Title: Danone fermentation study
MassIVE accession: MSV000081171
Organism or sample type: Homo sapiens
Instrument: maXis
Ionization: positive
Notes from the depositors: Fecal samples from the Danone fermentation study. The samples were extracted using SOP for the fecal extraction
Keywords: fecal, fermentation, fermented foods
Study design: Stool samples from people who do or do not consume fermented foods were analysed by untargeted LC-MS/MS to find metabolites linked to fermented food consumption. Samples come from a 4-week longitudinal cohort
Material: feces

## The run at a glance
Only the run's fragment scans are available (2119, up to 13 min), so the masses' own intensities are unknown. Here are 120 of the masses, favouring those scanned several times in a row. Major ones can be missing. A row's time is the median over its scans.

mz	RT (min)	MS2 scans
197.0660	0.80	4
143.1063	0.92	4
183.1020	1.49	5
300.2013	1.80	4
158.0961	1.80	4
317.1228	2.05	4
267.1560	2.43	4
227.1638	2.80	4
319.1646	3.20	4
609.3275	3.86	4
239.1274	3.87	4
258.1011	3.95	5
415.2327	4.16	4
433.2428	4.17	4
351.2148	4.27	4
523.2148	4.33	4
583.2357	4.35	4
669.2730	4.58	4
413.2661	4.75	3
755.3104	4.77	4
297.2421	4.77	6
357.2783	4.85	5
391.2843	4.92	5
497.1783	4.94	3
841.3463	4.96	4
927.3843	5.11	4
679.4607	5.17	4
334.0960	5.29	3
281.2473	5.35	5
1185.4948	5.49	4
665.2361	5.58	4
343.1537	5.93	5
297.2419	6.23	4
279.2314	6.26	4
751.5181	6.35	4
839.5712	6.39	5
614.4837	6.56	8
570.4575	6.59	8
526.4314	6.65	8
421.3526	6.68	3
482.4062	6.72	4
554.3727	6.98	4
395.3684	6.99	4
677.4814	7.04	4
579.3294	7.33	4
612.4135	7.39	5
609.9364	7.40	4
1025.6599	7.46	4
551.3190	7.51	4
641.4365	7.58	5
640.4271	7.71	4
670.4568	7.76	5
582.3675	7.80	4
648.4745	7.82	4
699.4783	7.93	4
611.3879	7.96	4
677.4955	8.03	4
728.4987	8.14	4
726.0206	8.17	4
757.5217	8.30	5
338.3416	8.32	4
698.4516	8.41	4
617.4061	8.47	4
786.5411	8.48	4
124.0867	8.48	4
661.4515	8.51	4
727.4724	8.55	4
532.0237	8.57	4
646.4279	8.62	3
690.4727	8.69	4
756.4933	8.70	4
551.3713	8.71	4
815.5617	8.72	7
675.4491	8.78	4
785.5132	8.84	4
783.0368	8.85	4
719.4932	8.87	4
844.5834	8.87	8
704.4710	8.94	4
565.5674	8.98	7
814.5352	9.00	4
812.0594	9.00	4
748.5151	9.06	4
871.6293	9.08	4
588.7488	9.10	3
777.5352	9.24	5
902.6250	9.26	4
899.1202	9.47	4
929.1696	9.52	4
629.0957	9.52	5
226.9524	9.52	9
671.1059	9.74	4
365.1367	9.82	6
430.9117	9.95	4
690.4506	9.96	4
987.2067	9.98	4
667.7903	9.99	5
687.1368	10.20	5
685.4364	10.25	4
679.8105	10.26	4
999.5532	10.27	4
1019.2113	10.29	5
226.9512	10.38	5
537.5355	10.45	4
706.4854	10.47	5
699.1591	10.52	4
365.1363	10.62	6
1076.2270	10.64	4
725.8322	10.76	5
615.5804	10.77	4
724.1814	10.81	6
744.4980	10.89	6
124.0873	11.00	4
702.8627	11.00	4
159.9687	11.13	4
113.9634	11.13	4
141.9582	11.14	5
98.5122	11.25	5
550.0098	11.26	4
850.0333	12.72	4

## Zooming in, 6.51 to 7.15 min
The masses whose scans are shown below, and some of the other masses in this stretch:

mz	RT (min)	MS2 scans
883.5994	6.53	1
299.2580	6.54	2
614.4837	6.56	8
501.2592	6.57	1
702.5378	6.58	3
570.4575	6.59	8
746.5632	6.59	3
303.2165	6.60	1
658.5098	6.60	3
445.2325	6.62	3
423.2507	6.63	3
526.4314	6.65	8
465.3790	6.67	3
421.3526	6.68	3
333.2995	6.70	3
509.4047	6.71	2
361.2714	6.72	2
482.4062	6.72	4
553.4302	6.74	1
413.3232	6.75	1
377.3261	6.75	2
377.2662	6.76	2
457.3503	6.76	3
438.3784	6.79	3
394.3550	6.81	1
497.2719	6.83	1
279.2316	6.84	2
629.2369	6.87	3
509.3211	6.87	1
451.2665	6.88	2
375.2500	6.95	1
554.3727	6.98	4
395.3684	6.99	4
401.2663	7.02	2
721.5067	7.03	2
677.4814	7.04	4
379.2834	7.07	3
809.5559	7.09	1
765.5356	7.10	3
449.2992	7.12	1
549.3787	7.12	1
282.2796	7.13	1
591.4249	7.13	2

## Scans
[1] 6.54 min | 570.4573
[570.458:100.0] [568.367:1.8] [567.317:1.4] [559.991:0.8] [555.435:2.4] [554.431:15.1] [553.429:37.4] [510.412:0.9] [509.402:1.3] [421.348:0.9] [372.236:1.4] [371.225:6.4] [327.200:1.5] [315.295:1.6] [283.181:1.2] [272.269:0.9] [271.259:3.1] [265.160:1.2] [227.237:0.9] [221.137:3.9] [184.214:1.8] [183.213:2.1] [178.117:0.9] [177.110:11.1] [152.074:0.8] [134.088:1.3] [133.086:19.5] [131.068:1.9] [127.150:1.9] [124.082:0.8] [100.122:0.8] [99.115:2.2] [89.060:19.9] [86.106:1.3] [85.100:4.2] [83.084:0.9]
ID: Tentative composition C29H64NO9+. The call may need more than this one scan.
Ranked candidates for C29H60O9 [M+NH4]+:
  CCCCCCCCCCCCCOCCOCCOCCOCCOCCOCCOCCOCCO 0.20
  CC(C)CCCCCCCCCCOCCOCCOCCOCCOCCOCCOCCOCCO 0.03
  other 0.77
Peak assignments:
  85.100 C6H13+
  89.060 C4H9O2+
  133.086 C6H13O3+
  553.429 C29H61O9+ loss of NH3
  570.458 C29H64NO9+ (precursor)

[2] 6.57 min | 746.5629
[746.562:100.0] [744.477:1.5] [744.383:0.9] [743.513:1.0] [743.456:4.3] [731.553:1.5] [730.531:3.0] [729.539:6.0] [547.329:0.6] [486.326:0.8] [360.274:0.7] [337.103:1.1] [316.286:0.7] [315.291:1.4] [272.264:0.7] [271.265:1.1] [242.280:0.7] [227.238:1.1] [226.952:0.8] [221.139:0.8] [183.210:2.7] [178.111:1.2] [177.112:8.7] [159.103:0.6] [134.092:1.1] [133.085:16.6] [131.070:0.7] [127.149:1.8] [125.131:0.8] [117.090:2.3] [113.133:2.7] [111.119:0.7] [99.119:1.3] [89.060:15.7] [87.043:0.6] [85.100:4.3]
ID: C37H80NO13+; most likely C37H76O13 as [M+NH4]+. No structure assigned. Likely class: Organooxygen compounds.
Ranked candidates for C37H76O13 [M+NH4]+:
  CCCCCCCCCCCCCOCCOCCOCCOCCOCCOCCOCCOCCOCCOCCOCCOCCO 0.34
  CC(C)CCCCCCCCCCOCCOCCOCCOCCOCCOCCOCCOCCOCCOCCOCCOCCO 0.06
  other 0.60
Peak assignments:
  85.100 C6H13+
  89.060 C4H9O2+
  113.133 C8H17+
  117.090 C6H13O2+
  125.131 C9H17+
  131.070 C6H11O3+
  133.085 C6H13O3+
  177.112 C8H17O4+
  183.210 C13H27+
  221.139 C10H21O5+
  316.286 C18H38NO3+
  360.274 C19H38NO5+
  486.326 C22H48NO10+
  730.531 C36H76NO13+ loss of CH4
  746.562 C37H80NO13+ (precursor)

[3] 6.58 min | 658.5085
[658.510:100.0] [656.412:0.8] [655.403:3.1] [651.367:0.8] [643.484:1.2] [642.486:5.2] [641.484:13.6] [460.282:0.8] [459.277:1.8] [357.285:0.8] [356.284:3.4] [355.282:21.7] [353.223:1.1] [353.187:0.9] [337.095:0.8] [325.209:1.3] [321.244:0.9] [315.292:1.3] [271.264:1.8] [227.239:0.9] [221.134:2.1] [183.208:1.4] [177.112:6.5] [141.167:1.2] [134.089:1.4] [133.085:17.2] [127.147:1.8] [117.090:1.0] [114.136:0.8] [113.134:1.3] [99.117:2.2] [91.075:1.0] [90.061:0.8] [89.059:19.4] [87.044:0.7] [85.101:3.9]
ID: Tentatively C13-Alcohol-10-ethoxylate, CCCCCCCCCCCCCOCCOCCOCCOCCOCCOCCOCCOCCOCCOCCO or a related isomer (C33H68O11, [M+NH4]+). Likely class: Organooxygen compounds.
Ranked candidates for C33H68O11 [M+NH4]+:
  C13-Alcohol-10-ethoxylate, CCCCCCCCCCCCCOCCOCCOCCOCCOCCOCCOCCOCCOCCOCCO 0.40
  CC(C)CCCCCCCCCCOCCOCCOCCOCCOCCOCCOCCOCCOCCOCCO 0.07
  other 0.53
Peak assignments:
  85.101 C6H13+
  89.059 C4H9O2+
  91.075 C4H11O2+
  99.117 C7H15+
  117.090 C6H13O2+
  133.085 C6H13O3+
  177.112 C8H17O4+
  271.264 C17H35O2+
  355.282 C21H39O4+
  459.277 C20H43O11+
  641.484 C33H69O11+ loss of NH3
  658.510 C33H72NO11+ (precursor)

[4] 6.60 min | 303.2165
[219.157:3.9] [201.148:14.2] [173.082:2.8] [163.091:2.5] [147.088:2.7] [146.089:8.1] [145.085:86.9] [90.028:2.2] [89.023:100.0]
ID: Likely dibutyl 2-butoxybutanedioate, CCCCOC(=O)CC(OCCCC)C(=O)OCCCC (C16H30O5, [M+H]+).
Ranked candidates for C16H30O5 [M+H]+:
  dibutyl 2-butoxybutanedioate, CCCCOC(=O)CC(OCCCC)C(=O)OCCCC 0.72
  bis(2-methylpropyl) 2-(2-methylpropoxy)butanedioate, CC(C)COC(=O)CC(OCC(C)C)C(=O)OCC(C)C 0.03
  other 0.25
Peak assignments:
  89.023 C3H5O3+
  145.085 C7H13O3+
  201.148 C11H21O3+

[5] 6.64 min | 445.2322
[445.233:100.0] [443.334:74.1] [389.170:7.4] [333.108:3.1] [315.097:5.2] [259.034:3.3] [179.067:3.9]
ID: Tentative composition C20H39NaO7P+.

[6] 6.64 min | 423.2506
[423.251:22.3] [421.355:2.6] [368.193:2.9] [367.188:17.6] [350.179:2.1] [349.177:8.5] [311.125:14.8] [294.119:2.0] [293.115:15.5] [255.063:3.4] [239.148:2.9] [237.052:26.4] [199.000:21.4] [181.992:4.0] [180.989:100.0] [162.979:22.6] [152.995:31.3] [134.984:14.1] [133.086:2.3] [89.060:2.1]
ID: Likely dibutyl 2-dibutoxyphosphorylbutanedioate, CCCCOC(=O)CC(C(=O)OCCCC)P(=O)(OCCCC)OCCCC (C20H39O7P, [M+H]+).
Ranked candidates for C20H39O7P [M+H]+:
  dibutyl 2-dibutoxyphosphorylbutanedioate, CCCCOC(=O)CC(C(=O)OCCCC)P(=O)(OCCCC)OCCCC 0.76
  other 0.24
Peak assignments:
  134.984 C3H4O4P+
  152.995 C3H6O5P+
  162.979 C4H4O5P+
  180.989 C4H6O6P+
  199.000 C4H8O7P+
  237.052 C8H14O6P+
  293.115 C12H22O6P+
  311.125 C12H24O7P+
  349.177 C16H30O6P+ loss of C4H10O
  367.188 C16H32O7P+ loss of C4H8
  423.251 C20H40O7P+ (precursor)

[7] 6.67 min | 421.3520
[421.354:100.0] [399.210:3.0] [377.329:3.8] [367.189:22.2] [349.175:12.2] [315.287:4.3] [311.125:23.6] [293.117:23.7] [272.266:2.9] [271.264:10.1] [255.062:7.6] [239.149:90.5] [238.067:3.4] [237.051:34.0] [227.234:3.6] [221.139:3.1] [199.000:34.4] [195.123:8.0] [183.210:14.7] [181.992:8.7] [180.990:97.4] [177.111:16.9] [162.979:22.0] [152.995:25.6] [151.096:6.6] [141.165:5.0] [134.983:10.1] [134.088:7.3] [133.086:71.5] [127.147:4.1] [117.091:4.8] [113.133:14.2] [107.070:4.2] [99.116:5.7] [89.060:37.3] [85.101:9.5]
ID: C23H49O6+; most likely C23H48O6 as [M+H]+. No structure assigned.

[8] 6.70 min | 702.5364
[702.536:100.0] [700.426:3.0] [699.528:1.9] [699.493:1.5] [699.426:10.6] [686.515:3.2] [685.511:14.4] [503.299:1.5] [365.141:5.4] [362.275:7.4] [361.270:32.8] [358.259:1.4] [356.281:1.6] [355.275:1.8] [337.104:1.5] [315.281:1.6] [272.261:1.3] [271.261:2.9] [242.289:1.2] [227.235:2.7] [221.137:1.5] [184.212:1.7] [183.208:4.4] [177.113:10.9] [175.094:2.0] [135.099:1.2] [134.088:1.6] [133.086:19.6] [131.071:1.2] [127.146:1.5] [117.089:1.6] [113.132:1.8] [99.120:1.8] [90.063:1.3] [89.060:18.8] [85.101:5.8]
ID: Tentative composition C35H76NO12+. A better scan would help confirm this.

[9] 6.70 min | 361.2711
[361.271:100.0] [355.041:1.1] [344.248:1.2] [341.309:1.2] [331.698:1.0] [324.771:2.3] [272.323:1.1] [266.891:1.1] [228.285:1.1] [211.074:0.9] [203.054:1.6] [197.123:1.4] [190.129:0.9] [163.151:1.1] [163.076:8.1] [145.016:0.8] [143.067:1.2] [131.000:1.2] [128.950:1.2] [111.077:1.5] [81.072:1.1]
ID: Formula candidates: C18H37N2O5+ 0.10.

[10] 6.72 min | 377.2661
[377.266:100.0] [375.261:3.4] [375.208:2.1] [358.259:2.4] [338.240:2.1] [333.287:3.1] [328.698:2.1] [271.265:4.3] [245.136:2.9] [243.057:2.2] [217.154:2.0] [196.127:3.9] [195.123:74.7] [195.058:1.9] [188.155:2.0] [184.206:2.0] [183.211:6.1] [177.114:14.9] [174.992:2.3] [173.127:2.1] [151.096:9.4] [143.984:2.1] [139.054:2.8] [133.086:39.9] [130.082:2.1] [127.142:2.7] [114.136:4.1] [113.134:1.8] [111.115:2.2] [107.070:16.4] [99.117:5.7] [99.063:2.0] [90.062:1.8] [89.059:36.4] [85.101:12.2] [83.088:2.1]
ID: The ion is C21H38NaO4+. This ion alone may not settle the call.
Peak assignments:
  85.101 C6H13+
  99.117 C7H15+
  107.070 C4H11O3+
  151.096 C6H15O4+
  183.211 C13H27+

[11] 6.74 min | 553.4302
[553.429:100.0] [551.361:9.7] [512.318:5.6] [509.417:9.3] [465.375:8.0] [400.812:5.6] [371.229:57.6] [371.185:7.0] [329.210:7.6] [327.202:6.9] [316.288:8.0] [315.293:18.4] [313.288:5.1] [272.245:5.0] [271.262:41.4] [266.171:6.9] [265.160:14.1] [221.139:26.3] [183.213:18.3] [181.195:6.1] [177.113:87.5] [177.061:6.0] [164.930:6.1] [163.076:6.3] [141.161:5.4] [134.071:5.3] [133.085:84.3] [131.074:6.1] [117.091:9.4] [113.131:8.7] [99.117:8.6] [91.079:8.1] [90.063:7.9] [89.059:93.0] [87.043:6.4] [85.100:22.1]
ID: C29H61O9+; most likely C29H60O9 as [M+H]+. No structure assigned. Likely class: Organooxygen compounds. A better scan would help confirm this.
Ranked candidates for C29H60O9 [M+H]+:
  CCCCCCCCCCCCCOCCOCCOCCOCCOCCOCCOCCOCCO 0.23
  other 0.77
Peak assignments:
  89.059 C4H9O2+
  99.117 C7H15+
  113.131 C8H17+
  117.091 C6H13O2+
  133.085 C6H13O3+
  181.195 C13H25+
  221.139 C10H21O5+
  271.262 C17H35O2+
  327.202 C14H31O8+
  371.229 C16H35O9+
  553.429 C29H61O9+ (precursor)

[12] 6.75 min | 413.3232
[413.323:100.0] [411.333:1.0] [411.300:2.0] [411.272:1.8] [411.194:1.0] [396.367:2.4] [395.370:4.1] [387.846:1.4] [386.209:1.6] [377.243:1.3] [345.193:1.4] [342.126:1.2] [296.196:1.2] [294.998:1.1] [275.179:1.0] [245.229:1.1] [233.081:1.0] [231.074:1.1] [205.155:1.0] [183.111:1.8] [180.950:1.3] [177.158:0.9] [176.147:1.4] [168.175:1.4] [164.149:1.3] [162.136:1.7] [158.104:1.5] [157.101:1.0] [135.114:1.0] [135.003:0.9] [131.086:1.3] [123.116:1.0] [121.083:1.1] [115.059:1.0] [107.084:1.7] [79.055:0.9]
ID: Fragments with one fitting formula: 168.175 C11H22N+, 157.101 C12H13+, 131.086 C10H11+, 123.116 C9H15+.

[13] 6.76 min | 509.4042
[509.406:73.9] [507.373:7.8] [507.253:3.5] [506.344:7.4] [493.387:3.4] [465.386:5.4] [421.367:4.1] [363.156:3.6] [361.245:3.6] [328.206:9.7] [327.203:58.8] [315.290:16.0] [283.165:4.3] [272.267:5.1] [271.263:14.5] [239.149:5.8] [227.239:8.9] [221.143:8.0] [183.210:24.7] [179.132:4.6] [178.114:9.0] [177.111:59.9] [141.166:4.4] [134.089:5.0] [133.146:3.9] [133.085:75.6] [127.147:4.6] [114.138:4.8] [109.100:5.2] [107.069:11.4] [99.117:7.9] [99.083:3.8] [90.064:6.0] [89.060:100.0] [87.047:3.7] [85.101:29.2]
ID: C27H57O8+; most likely C27H56O8 as [M+H]+. No structure assigned.
Ranked candidates for C27H56O8 [M+H]+:
  CCCCCCCCCCCCCOCCOCCOCCOCCOCCOCCOCCO 0.27
  CC(C)CCCCCCCCCCOCCOCCOCCOCCOCCOCCOCCO 0.11
  other 0.62
Peak assignments:
  85.101 C6H13+
  99.117 C7H15+
  183.210 C13H27+
  239.149 C10H23O6+
  271.263 C17H35O2+
  315.290 C19H39O3+
  327.203 C14H31O8+
  509.406 C27H57O8+ (precursor)

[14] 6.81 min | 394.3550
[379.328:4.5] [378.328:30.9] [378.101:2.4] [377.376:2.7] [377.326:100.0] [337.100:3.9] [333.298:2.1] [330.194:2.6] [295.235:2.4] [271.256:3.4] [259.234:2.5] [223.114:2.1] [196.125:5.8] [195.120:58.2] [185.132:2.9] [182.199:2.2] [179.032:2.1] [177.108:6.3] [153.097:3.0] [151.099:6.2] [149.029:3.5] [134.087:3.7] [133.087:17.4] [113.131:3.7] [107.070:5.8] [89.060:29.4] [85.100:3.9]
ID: C21H48NO5+; most likely C21H44O5 as [M+NH4]+. No structure assigned. A better scan would help confirm this.
Ranked candidates for C21H44O5 [M+NH4]+:
  2-[2-[2-(2-tridecoxyethoxy)ethoxy]ethoxy]ethanol, CCCCCCCCCCCCCOCCOCCOCCOCCO 0.17
  2-[2-[2-[2-(11-methyldodecoxy)ethoxy]ethoxy]ethoxy]ethanol, CC(C)CCCCCCCCCCOCCOCCOCCOCCO 0.07
  other 0.76
Peak assignments:
  107.070 C4H11O3+
  377.326 C21H45O5+ loss of NH3

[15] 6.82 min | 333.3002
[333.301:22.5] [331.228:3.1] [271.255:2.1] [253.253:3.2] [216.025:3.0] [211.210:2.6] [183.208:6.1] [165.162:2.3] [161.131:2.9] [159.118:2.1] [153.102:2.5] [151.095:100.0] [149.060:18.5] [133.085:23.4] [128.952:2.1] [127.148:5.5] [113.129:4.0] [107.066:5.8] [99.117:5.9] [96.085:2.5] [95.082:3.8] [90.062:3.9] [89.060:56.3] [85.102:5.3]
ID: C19H41O4+; most likely C19H40O4 as [M+H]+. No structure assigned. Likely class: Organooxygen compounds. A better scan would help confirm this.
Ranked candidates for C19H40O4 [M+H]+:
  2-[2-(2-tridecoxyethoxy)ethoxy]ethanol, CCCCCCCCCCCCCOCCOCCOCCO 0.46
  2-[2-[2-(11-methyldodecoxy)ethoxy]ethoxy]ethanol, CC(C)CCCCCCCCCCOCCOCCOCCO 0.04
  other 0.50
Peak assignments:
  85.102 C6H13+
  99.117 C7H15+
  127.148 C9H19+
  151.095 C6H15O4+
  333.301 C19H41O4+ (precursor)

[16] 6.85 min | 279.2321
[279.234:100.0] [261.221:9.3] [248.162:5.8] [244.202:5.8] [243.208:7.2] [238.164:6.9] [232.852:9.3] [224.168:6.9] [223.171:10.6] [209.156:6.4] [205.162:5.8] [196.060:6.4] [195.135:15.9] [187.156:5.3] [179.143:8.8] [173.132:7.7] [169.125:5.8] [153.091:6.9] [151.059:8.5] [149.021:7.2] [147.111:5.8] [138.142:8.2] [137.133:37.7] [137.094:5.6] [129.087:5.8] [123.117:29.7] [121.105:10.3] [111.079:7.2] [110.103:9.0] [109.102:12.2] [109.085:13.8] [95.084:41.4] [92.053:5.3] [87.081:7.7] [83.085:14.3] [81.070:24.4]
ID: Neutral losses: H2O to 261.221. Fragments with one fitting formula: 123.117 C9H15+, 109.102 C8H13+, 87.081 C5H11O+, 83.085 C6H11+, 81.070 C6H9+.

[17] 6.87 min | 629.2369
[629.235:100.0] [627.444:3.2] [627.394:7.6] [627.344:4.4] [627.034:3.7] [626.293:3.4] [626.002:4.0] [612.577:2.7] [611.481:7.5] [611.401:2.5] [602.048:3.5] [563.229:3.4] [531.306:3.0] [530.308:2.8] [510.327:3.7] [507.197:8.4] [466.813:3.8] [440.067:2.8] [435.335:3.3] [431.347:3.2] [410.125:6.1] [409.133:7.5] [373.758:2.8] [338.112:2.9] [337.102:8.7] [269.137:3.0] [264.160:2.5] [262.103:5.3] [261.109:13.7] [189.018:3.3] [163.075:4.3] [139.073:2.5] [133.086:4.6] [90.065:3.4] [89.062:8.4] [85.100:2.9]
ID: Fragments with one fitting formula: 133.086 C6H13O3+, 85.100 C6H13+. Commonly read as 133.086 (polyethylene glycol unit), though other structures fit.

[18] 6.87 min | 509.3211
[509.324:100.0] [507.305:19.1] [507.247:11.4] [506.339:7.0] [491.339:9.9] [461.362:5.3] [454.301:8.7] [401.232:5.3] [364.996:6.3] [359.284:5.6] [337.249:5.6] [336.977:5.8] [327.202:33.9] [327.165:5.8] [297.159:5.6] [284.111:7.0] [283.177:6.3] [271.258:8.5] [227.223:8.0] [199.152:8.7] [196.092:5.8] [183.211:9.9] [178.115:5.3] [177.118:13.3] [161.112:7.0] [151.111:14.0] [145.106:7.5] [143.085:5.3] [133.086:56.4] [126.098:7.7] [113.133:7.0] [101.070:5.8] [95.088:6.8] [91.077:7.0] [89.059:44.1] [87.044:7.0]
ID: Fragments with one fitting formula: 143.085 C11H11+, 133.086 C6H13O3+, 113.133 C8H17+, 101.070 C4H9N2O+, 89.059 C4H9O2+, 87.044 C4H7O2+. Commonly read as 133.086 (polyethylene glycol unit), 89.059 (polyethylene glycol unit), though other structures fit. Formula candidates: C27H45N2O7+ 0.14.

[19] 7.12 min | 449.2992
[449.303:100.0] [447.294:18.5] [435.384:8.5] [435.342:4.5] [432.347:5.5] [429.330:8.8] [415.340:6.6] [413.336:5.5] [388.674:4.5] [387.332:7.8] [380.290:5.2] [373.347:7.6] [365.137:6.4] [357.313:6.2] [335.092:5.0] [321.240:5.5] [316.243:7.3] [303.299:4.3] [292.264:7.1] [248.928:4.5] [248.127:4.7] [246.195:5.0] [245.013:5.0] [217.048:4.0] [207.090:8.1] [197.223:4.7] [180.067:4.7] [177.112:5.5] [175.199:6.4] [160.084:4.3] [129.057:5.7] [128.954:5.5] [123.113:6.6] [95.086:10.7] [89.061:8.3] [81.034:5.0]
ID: Fragments with one fitting formula: 95.086 C7H11+, 81.034 C5H5O+.

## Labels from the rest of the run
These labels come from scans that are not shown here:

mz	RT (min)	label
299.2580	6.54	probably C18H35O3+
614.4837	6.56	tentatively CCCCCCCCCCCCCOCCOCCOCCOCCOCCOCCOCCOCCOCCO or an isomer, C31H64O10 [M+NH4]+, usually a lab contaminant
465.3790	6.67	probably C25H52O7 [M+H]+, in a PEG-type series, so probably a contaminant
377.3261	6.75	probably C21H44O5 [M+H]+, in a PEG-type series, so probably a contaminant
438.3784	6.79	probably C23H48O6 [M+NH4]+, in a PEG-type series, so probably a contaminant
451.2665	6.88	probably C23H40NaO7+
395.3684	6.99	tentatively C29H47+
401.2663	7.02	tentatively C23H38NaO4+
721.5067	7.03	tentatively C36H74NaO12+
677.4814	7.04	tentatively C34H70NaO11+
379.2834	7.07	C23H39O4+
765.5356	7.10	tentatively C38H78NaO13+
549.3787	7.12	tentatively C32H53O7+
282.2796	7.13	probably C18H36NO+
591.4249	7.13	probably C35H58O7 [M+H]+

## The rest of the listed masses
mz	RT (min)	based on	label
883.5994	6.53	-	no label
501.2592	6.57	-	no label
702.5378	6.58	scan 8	tentatively C35H76NO12+, in a PEG-type series, so probably a contaminant
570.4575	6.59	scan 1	tentatively C29H64NO9+, in a PEG-type series, so probably a contaminant
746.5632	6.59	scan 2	probably C37H76O13 [M+NH4]+, in a PEG-type series, so probably a contaminant
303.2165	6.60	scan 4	likely dibutyl 2-butoxybutanedioate, C16H30O5 [M+H]+, usually a lab contaminant
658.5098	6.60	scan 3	tentatively C13-Alcohol-10-ethoxylate or an isomer, C33H68O11 [M+NH4]+, usually a lab contaminant
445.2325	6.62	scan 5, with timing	probably [M+Na]+ of the molecule that gives 423.2507 (likely dibutyl 2-dibutoxyphosphorylbutanedioate), usually a lab contaminant
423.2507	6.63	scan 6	likely dibutyl 2-dibutoxyphosphorylbutanedioate, C20H39O7P [M+H]+, usually a lab contaminant
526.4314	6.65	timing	probably [M+NH4]+ of the molecule that gives 509.4047 (C27H56O8), in a PEG-type series, so probably a contaminant
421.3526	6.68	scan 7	probably C23H48O6 [M+H]+, in a PEG-type series, so probably a contaminant
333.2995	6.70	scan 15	probably C19H40O4 [M+H]+, in a PEG-type series, so probably a contaminant
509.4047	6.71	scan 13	probably C27H56O8 [M+H]+, in a PEG-type series, so probably a contaminant
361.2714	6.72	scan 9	no label
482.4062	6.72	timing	probably [M+NH4]+ of the molecule that gives 465.3790 (C25H52O7), in a PEG-type series, so probably a contaminant
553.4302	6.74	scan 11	probably C29H60O9 [M+H]+, in a PEG-type series, so probably a contaminant
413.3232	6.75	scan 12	no label
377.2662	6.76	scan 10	probably C21H38NaO4+
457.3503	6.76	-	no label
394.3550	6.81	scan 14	probably C21H44O5 [M+NH4]+
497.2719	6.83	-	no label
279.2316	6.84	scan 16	no label
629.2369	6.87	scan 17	no label
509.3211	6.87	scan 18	no label
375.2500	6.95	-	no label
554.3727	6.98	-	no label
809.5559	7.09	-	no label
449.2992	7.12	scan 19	no label

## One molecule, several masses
- At 6.63 min, 2 masses probably come from one molecule, likely dibutyl 2-dibutoxyphosphorylbutanedioate (C20H39O7P), usually a lab contaminant: 423.2507 [M+H]+ and 445.2325 [M+Na]+.
- At 6.67 min, 2 masses probably come from one molecule, C25H52O7, in a PEG-type series, so probably a contaminant: 465.3790 [M+H]+ and 482.4062 [M+NH4]+.
- At 6.71 min, 2 masses probably come from one molecule, C27H56O8, in a PEG-type series, so probably a contaminant: 509.4047 [M+H]+ and 526.4314 [M+NH4]+.